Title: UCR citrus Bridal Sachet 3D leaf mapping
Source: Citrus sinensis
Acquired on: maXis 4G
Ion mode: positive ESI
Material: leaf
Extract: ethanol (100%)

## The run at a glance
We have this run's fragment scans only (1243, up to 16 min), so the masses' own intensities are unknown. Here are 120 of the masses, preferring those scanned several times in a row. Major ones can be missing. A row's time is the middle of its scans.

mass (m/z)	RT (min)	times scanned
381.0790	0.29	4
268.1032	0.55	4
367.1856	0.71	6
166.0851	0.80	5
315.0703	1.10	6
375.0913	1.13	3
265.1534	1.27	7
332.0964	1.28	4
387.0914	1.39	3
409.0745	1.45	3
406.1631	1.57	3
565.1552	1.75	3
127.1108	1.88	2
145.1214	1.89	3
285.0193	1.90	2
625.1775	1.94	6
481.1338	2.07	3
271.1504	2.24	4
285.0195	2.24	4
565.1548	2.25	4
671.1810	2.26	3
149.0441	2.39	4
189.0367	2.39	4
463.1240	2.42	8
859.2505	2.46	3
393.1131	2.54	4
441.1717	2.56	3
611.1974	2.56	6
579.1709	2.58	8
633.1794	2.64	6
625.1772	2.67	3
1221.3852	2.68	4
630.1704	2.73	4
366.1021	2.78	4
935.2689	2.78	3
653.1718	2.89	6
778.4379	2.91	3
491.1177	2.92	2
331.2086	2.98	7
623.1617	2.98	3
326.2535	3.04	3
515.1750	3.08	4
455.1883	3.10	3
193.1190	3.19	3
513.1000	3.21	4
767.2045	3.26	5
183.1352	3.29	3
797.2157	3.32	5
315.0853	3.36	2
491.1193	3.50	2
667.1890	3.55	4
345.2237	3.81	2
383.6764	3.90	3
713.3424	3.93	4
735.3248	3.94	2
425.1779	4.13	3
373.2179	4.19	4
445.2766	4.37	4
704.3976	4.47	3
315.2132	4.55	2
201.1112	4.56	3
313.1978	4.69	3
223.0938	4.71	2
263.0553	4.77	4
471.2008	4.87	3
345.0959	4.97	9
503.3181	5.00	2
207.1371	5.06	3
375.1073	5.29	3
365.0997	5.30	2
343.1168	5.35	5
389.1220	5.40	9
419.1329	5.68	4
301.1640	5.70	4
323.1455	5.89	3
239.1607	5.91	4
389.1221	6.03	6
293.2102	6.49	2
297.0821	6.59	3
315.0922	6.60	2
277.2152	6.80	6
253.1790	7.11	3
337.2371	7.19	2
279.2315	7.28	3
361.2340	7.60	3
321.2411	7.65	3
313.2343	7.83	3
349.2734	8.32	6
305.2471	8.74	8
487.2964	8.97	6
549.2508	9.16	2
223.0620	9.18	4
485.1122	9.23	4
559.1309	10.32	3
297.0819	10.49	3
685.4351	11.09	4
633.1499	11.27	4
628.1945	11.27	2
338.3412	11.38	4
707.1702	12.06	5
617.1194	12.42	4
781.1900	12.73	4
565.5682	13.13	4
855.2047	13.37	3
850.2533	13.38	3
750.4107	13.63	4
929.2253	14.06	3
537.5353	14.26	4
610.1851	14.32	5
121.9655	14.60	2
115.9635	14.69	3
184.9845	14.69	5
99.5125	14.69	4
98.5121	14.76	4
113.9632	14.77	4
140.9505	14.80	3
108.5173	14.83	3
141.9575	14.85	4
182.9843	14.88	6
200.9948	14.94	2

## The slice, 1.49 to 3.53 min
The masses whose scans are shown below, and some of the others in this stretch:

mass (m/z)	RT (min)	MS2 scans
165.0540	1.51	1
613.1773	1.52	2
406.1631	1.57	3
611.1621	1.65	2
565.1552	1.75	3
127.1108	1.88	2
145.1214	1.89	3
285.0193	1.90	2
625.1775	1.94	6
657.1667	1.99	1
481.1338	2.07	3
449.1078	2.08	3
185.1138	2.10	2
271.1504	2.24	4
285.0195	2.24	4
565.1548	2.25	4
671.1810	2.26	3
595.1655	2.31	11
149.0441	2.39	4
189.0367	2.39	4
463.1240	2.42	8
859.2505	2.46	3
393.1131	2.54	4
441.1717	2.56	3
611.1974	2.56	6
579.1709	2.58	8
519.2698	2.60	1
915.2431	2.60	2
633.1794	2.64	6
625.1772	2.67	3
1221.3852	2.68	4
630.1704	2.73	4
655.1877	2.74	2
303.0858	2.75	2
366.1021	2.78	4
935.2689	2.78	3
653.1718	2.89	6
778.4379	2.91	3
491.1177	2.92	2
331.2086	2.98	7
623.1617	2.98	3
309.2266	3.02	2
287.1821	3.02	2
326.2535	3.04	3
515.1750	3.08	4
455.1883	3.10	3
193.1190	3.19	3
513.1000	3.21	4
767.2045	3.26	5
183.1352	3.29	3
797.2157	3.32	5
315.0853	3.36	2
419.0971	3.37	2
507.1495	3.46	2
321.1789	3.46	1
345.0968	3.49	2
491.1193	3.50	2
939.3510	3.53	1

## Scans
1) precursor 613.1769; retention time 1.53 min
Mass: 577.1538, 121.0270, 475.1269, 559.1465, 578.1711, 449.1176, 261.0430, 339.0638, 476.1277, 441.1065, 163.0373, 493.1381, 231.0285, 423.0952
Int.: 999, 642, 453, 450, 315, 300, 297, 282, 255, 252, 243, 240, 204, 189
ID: Ion C27H33O16+, likely [M+H]+ of C27H32O16; structure open. (p = 0.98).
Possible structures for C27H32O16 [M+H]+ (probability):
  O=C(CC(=O)c1c(O)c(C2OC(CO)C(O)C(O)C2O)c(O)c(C2OC(CO)C(O)C(O)C2O)c1O)c1ccc(O)cc1 0.21
  Hydroxysafflor Yellow A, O=C1C(=C(O)C=Cc2ccc(O)cc2)C(O)=C(C2OC(CO)C(O)C(O)C2O)C(=O)C1(O)C1OC(CO)C(O)C(O)C1O 0.15
  O=C1CC(O)(c2ccc(O)cc2)Oc2c1c(O)c(C1OC(CO)C(O)C(O)C1O)c(O)c2C1OC(CO)C(O)C(O)C1O 0.13
  none of these 0.51

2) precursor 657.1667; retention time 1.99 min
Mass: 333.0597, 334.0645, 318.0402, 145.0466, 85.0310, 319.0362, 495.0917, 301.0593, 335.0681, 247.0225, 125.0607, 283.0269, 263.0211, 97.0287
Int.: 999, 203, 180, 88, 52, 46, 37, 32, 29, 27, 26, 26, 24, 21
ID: Ion C28H33O18+, likely [M+H]+ of C28H32O18; structure open. (p = 0.97)

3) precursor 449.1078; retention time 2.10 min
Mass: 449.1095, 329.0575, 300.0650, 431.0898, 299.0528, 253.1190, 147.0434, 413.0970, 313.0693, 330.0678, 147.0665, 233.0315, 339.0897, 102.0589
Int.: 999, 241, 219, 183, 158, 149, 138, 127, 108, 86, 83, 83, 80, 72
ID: Ion formula C21H21O11+; adduct and structure open.

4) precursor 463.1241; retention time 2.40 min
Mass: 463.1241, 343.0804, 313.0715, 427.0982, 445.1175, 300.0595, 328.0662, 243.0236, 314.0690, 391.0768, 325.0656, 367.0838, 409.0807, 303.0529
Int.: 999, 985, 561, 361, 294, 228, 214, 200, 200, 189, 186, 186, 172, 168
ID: Fragment formulas: 343.0804 C18H15O7+, 313.0715 C17H13O6+. Ion formula C22H23O11+; adduct and structure open. (p = 0.99) Likely class: Flavonoids.

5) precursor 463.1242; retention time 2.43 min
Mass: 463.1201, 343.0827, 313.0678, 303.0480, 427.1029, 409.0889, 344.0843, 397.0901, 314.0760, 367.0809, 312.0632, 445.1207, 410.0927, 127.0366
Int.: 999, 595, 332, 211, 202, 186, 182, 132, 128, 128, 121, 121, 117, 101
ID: Ion formula C22H23O11+; adduct and structure open. (p = 0.98)

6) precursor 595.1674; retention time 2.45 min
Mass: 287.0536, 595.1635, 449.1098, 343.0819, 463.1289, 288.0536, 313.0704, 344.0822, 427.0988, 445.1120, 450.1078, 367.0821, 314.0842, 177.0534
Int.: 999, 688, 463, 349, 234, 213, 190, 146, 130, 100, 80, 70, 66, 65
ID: Fragment formulas: 449.1098 C21H21O11+, 343.0819 C18H15O7+, 313.0704 C17H13O6+, 287.0536 C15H11O6+. Ion formula C27H31O15+; adduct and structure open. (p = 1.00)

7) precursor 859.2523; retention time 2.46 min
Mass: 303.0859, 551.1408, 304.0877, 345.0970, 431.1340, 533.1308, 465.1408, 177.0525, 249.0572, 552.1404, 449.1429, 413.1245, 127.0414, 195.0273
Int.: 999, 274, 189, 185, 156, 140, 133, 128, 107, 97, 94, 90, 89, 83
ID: Assigned ions: 345.0970 C18H17O7+, 303.0859 C16H15O6+, 249.0572 C9H13O8+, 177.0525 C10H9O3+. Ion C37H47O23+, likely [M+H]+ of C37H46O23; structure open. (p = 0.91)

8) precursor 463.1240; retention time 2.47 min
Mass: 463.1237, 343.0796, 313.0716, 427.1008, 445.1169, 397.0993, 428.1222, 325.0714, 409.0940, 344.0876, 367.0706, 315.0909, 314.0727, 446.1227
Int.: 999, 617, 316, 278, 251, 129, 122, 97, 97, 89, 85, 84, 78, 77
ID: Ion formula C22H23O11+; adduct and structure open. (p = 0.99)

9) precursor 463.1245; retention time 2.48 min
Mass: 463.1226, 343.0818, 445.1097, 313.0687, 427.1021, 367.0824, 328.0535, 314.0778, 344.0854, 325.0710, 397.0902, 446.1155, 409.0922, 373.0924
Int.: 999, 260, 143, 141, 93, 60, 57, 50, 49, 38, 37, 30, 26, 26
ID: Tentative: Scoparin (C22H22O11, [M+H]+), COc1cc(-c2cc(=O)c3c(O)cc(O)c(C4OC(CO)C(O)C(O)C4O)c3o2)ccc1O, or a close isomer. Could also be Isoscoparin (COc1cc(-c2cc(=O)c3c(O)c(C4OC(CO)C(O)C(O)C4O)c(O)cc3o2)ccc1O).

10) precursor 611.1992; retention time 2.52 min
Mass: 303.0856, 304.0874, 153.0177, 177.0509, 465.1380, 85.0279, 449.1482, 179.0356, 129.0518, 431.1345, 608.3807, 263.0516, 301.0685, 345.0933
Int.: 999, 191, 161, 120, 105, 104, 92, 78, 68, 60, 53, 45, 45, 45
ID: Neohesperidin, COc1ccc(C2CC(=O)c3c(O)cc(OC4OC(CO)C(O)C(O)C4OC4OC(C)C(O)C(O)C4O)cc3O2)cc1O or a close isomer (C28H34O15, [M+H]+). (p = 0.94)

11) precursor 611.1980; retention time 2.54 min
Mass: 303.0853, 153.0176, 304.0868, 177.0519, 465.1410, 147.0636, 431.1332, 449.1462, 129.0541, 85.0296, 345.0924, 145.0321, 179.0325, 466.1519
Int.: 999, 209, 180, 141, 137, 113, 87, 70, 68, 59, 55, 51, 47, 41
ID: Level 3: C28H34O15 | [M+H]+ | Hesperidin or isomer | C(OC1OC(C)C(O)C(O)C1O)C1OC(Oc2cc(O)c3c(c2)OC(c2ccc(OC)c(O)c2)CC3=O)C(O)C(O)C1O The spectrum does not separate it from Neohesperidin (COc1ccc(C2CC(=O)c3c(O)cc(OC4OC(CO)C(O)C(O)C4OC4OC(C)C(O)C(O)C4O)cc3O2)cc1O).

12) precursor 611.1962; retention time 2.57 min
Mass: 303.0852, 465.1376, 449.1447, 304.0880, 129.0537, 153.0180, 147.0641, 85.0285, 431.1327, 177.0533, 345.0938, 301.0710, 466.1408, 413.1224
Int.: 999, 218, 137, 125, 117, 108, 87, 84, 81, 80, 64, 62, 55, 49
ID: Assigned ions: 465.1376 C22H25O11+, 303.0852 C16H15O6+. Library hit: Hesperidin; C28H34O15; [M+H]+; COc1ccc(C2CC(=O)c3c(O)cc(OC4OC(COC5OC(C)C(O)C(O)C5O)C(O)C(O)C4O)cc3O2)cc1O. Alternative with the same formula: Neohesperidin (COc1ccc(C2CC(=O)c3c(O)cc(OC4OC(CO)C(O)C(O)C4OC4OC(C)C(O)C(O)C4O)cc3O2)cc1O).

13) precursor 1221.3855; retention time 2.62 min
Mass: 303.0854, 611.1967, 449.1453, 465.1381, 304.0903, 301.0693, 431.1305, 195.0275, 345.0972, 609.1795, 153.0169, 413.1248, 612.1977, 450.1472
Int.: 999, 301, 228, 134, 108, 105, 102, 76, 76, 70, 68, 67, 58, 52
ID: Assigned product ions: 465.1381 C22H25O11+, 303.0854 C16H15O6+. Ion formula C56H69O30+; adduct and structure open. (p = 1.00) Likely class: Flavonoids.

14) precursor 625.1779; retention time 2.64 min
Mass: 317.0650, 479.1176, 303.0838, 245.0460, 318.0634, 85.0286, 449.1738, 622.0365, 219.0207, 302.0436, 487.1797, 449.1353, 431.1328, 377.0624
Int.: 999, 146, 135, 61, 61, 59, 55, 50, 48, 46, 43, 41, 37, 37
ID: Peaks explained: 479.1176 C22H23O12+, 317.0650 C16H13O7+, 303.0838 C16H15O6+. Ion formula C28H33O16+; adduct and structure open. (p = 1.00)

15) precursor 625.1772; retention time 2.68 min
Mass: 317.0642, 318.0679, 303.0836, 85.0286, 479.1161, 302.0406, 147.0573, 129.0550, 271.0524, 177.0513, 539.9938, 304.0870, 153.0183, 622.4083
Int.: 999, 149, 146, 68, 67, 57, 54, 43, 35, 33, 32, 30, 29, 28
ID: Ion formula C28H33O16+; adduct and structure open. (p = 1.00)

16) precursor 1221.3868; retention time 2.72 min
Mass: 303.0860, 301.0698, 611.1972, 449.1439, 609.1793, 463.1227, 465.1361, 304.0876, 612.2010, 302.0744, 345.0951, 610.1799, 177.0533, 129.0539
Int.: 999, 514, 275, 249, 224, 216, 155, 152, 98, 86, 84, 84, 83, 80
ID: Ion formula C56H69O30+; adduct and structure open. (p = 1.00) Likely class: Flavonoids.

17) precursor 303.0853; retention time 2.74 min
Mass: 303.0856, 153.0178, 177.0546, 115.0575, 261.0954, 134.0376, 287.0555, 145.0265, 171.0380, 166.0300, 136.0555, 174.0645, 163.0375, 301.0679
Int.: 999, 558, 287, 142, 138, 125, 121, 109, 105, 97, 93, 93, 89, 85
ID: Fragment formulas: 287.0555 C15H11O6+, 177.0546 C10H9O3+, 163.0375 C9H7O3+, 153.0178 C7H5O4+, 145.0265 C9H5O2+. Ion formula C16H15O6+; adduct and structure open. Possibly formed in the source. (p = 0.99)

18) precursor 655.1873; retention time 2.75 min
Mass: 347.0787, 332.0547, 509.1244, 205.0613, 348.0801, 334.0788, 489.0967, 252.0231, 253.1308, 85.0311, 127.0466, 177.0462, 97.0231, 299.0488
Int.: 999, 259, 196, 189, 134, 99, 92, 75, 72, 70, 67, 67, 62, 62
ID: Ion formula C29H35O17+; adduct and structure open. (p = 0.99)

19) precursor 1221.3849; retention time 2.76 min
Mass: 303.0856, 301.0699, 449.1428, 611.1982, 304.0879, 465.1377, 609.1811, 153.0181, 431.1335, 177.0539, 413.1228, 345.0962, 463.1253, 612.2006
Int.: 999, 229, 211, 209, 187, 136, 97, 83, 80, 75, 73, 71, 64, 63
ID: Ion formula C56H69O30+; adduct and structure open. (p = 1.00)

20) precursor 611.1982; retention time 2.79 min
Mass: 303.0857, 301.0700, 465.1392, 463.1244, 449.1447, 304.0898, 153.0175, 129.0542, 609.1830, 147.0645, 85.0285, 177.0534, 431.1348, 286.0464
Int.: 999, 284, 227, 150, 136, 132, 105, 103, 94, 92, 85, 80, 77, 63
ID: The precursor loses C6H10O4 (an anhydro-deoxyhexose) to 465.1392. C28H34O15, [M+H]+: Hesperidin or an isomer (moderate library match). COc1ccc(C2CC(=O)c3c(O)cc(OC4OC(COC5OC(C)C(O)C(O)C5O)C(O)C(O)C4O)cc3O2)cc1O The spectrum does not separate it from Neohesperidin (COc1ccc(C2CC(=O)c3c(O)cc(OC4OC(CO)C(O)C(O)C4OC4OC(C)C(O)C(O)C4O)cc3O2)cc1O).

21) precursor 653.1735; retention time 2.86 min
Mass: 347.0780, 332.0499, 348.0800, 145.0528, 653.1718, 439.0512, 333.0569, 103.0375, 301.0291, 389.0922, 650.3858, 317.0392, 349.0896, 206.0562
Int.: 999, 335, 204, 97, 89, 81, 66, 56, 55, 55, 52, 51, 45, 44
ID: Fragments: 439.0512 C18H15O13+, 333.0569 C16H13O8+, 103.0375 C4H7O3+. Ion C29H33O17+, likely [M+H]+ of C29H32O17; structure open. (p = 0.92).
Possible structures for C29H32O17 [M+H]+ (probability):
  COc1cc(-c2oc3c(OC)c(O)cc(O)c3c(=O)c2OC2OC(COC(=O)CC(C)(O)CC(=O)O)C(O)C(O)C2O)ccc1O 0.29
  COc1cc(-c2oc3cc(O)c(OC)c(O)c3c(=O)c2OC2OC(COC(=O)CC(C)(O)CC(=O)O)C(O)C(O)C2O)ccc1O (in silico) 0.07
  none of these 0.64

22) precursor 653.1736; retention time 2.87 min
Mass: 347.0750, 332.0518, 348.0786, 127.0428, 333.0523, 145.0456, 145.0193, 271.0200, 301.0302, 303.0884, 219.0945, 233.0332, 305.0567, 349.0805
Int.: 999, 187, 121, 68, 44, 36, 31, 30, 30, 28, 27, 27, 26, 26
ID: Ion formula C29H33O17+; adduct and structure open. (p = 1.00)

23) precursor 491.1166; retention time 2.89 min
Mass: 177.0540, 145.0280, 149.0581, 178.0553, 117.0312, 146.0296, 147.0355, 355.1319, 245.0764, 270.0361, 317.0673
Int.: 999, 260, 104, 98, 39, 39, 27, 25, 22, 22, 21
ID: Ion formula C23H23O12+; adduct and structure open. (p = 0.98)

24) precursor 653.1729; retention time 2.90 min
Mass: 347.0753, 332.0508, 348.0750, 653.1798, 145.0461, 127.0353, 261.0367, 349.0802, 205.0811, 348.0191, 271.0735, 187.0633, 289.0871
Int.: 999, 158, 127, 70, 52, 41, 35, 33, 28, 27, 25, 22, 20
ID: Ion formula C29H33O17+; adduct and structure open. (p = 1.00)

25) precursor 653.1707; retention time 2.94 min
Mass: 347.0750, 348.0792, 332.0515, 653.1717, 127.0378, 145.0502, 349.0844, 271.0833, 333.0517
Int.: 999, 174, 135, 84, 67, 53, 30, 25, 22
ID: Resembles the [M+H]+ spectrum of Spinacetin 3-gentiobioside (COc1cc(-c2oc3cc(O)c(OC)c(O)c3c(=O)c2OC2OC(COC3OC(CO)C(O)C(O)C3O)C(O)C(O)C2O)ccc1O, m/z 671.1818); the precursor differs by -H2O. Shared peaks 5, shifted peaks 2. Ion formula C29H33O17+. Probably water lost: an anhydro form, or an in-source dehydration ion of the same compound; the site is not known. The scaffold is a hypothesis.

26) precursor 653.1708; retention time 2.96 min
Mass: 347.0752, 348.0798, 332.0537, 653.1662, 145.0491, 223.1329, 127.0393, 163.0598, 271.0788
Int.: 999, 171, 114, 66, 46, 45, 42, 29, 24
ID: Fragment formulas: 347.0752 C17H15O8+, 145.0491 C6H9O4+. Ion formula C29H33O17+; adduct and structure open. (p = 1.00)

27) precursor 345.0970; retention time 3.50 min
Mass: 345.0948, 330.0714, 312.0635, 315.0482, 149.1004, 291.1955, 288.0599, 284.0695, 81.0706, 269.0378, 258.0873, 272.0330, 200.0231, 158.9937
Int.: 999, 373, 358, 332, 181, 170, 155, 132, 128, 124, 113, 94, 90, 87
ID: Ion C18H17O7+, likely [M+H]+ of C18H16O7; structure open. (p = 0.90)

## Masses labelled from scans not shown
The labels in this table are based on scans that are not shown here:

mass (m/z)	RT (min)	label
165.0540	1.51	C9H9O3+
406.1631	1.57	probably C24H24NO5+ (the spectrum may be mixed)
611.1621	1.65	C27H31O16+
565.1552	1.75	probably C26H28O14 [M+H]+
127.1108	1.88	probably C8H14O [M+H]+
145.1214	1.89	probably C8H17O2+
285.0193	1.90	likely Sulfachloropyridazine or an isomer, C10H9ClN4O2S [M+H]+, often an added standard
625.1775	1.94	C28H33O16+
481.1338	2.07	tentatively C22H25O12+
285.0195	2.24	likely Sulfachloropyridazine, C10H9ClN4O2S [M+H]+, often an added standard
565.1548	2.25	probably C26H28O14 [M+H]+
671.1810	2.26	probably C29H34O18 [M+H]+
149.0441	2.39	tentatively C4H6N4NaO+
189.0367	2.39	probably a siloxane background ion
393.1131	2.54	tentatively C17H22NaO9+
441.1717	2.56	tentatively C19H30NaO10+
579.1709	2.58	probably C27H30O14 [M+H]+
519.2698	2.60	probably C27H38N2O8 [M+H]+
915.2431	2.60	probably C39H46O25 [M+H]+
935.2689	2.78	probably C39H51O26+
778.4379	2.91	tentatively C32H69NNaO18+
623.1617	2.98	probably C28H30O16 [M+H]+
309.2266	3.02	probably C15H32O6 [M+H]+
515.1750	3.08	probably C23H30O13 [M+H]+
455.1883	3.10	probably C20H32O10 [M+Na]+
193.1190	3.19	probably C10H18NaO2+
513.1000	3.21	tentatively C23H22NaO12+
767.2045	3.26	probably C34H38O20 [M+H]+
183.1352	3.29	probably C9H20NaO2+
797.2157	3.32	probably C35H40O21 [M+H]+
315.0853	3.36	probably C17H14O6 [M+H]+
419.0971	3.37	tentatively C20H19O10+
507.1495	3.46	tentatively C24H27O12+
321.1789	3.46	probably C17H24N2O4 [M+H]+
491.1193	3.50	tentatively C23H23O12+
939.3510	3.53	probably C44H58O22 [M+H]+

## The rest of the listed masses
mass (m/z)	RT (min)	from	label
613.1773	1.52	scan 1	probably C27H32O16 [M+H]+
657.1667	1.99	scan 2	probably C28H32O18 [M+H]+
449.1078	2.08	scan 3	probably C21H21O11+
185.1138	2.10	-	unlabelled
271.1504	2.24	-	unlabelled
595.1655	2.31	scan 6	C27H31O15+
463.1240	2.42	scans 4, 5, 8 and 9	tentatively Scoparin or an isomer, C22H22O11 [M+H]+
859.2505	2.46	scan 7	probably C37H46O23 [M+H]+
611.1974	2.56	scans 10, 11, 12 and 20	Neohesperidin or an isomer, C28H34O15 [M+H]+
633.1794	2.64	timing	probably [M+Na]+ of the molecule that gives 611.1974 (Neohesperidin or an isomer)
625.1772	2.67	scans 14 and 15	C28H33O16+
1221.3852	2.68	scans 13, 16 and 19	C56H69O30+
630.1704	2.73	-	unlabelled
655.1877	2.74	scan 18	C29H35O17+
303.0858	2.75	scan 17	C16H15O6+
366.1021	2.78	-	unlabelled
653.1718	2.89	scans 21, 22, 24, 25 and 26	probably C29H32O17 [M+H]+
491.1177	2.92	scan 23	C23H23O12+
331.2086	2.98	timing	probably [M+Na]+ of the molecule that gives 309.2266 (C15H32O6)
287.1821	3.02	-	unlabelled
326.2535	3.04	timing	probably [M+NH4]+ of the molecule that gives 309.2266 (C15H32O6)
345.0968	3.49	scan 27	probably C18H16O7 [M+H]+

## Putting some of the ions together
- At 2.56 min, 2 masses probably come from one molecule, Neohesperidin or an isomer (C28H34O15): 611.1974 [M+H]+ and 633.1794 [M+Na]+.
- At 3.02 min, 3 masses probably come from one molecule, C15H32O6: 309.2266 [M+H]+, 331.2086 [M+Na]+ and 326.2535 [M+NH4]+.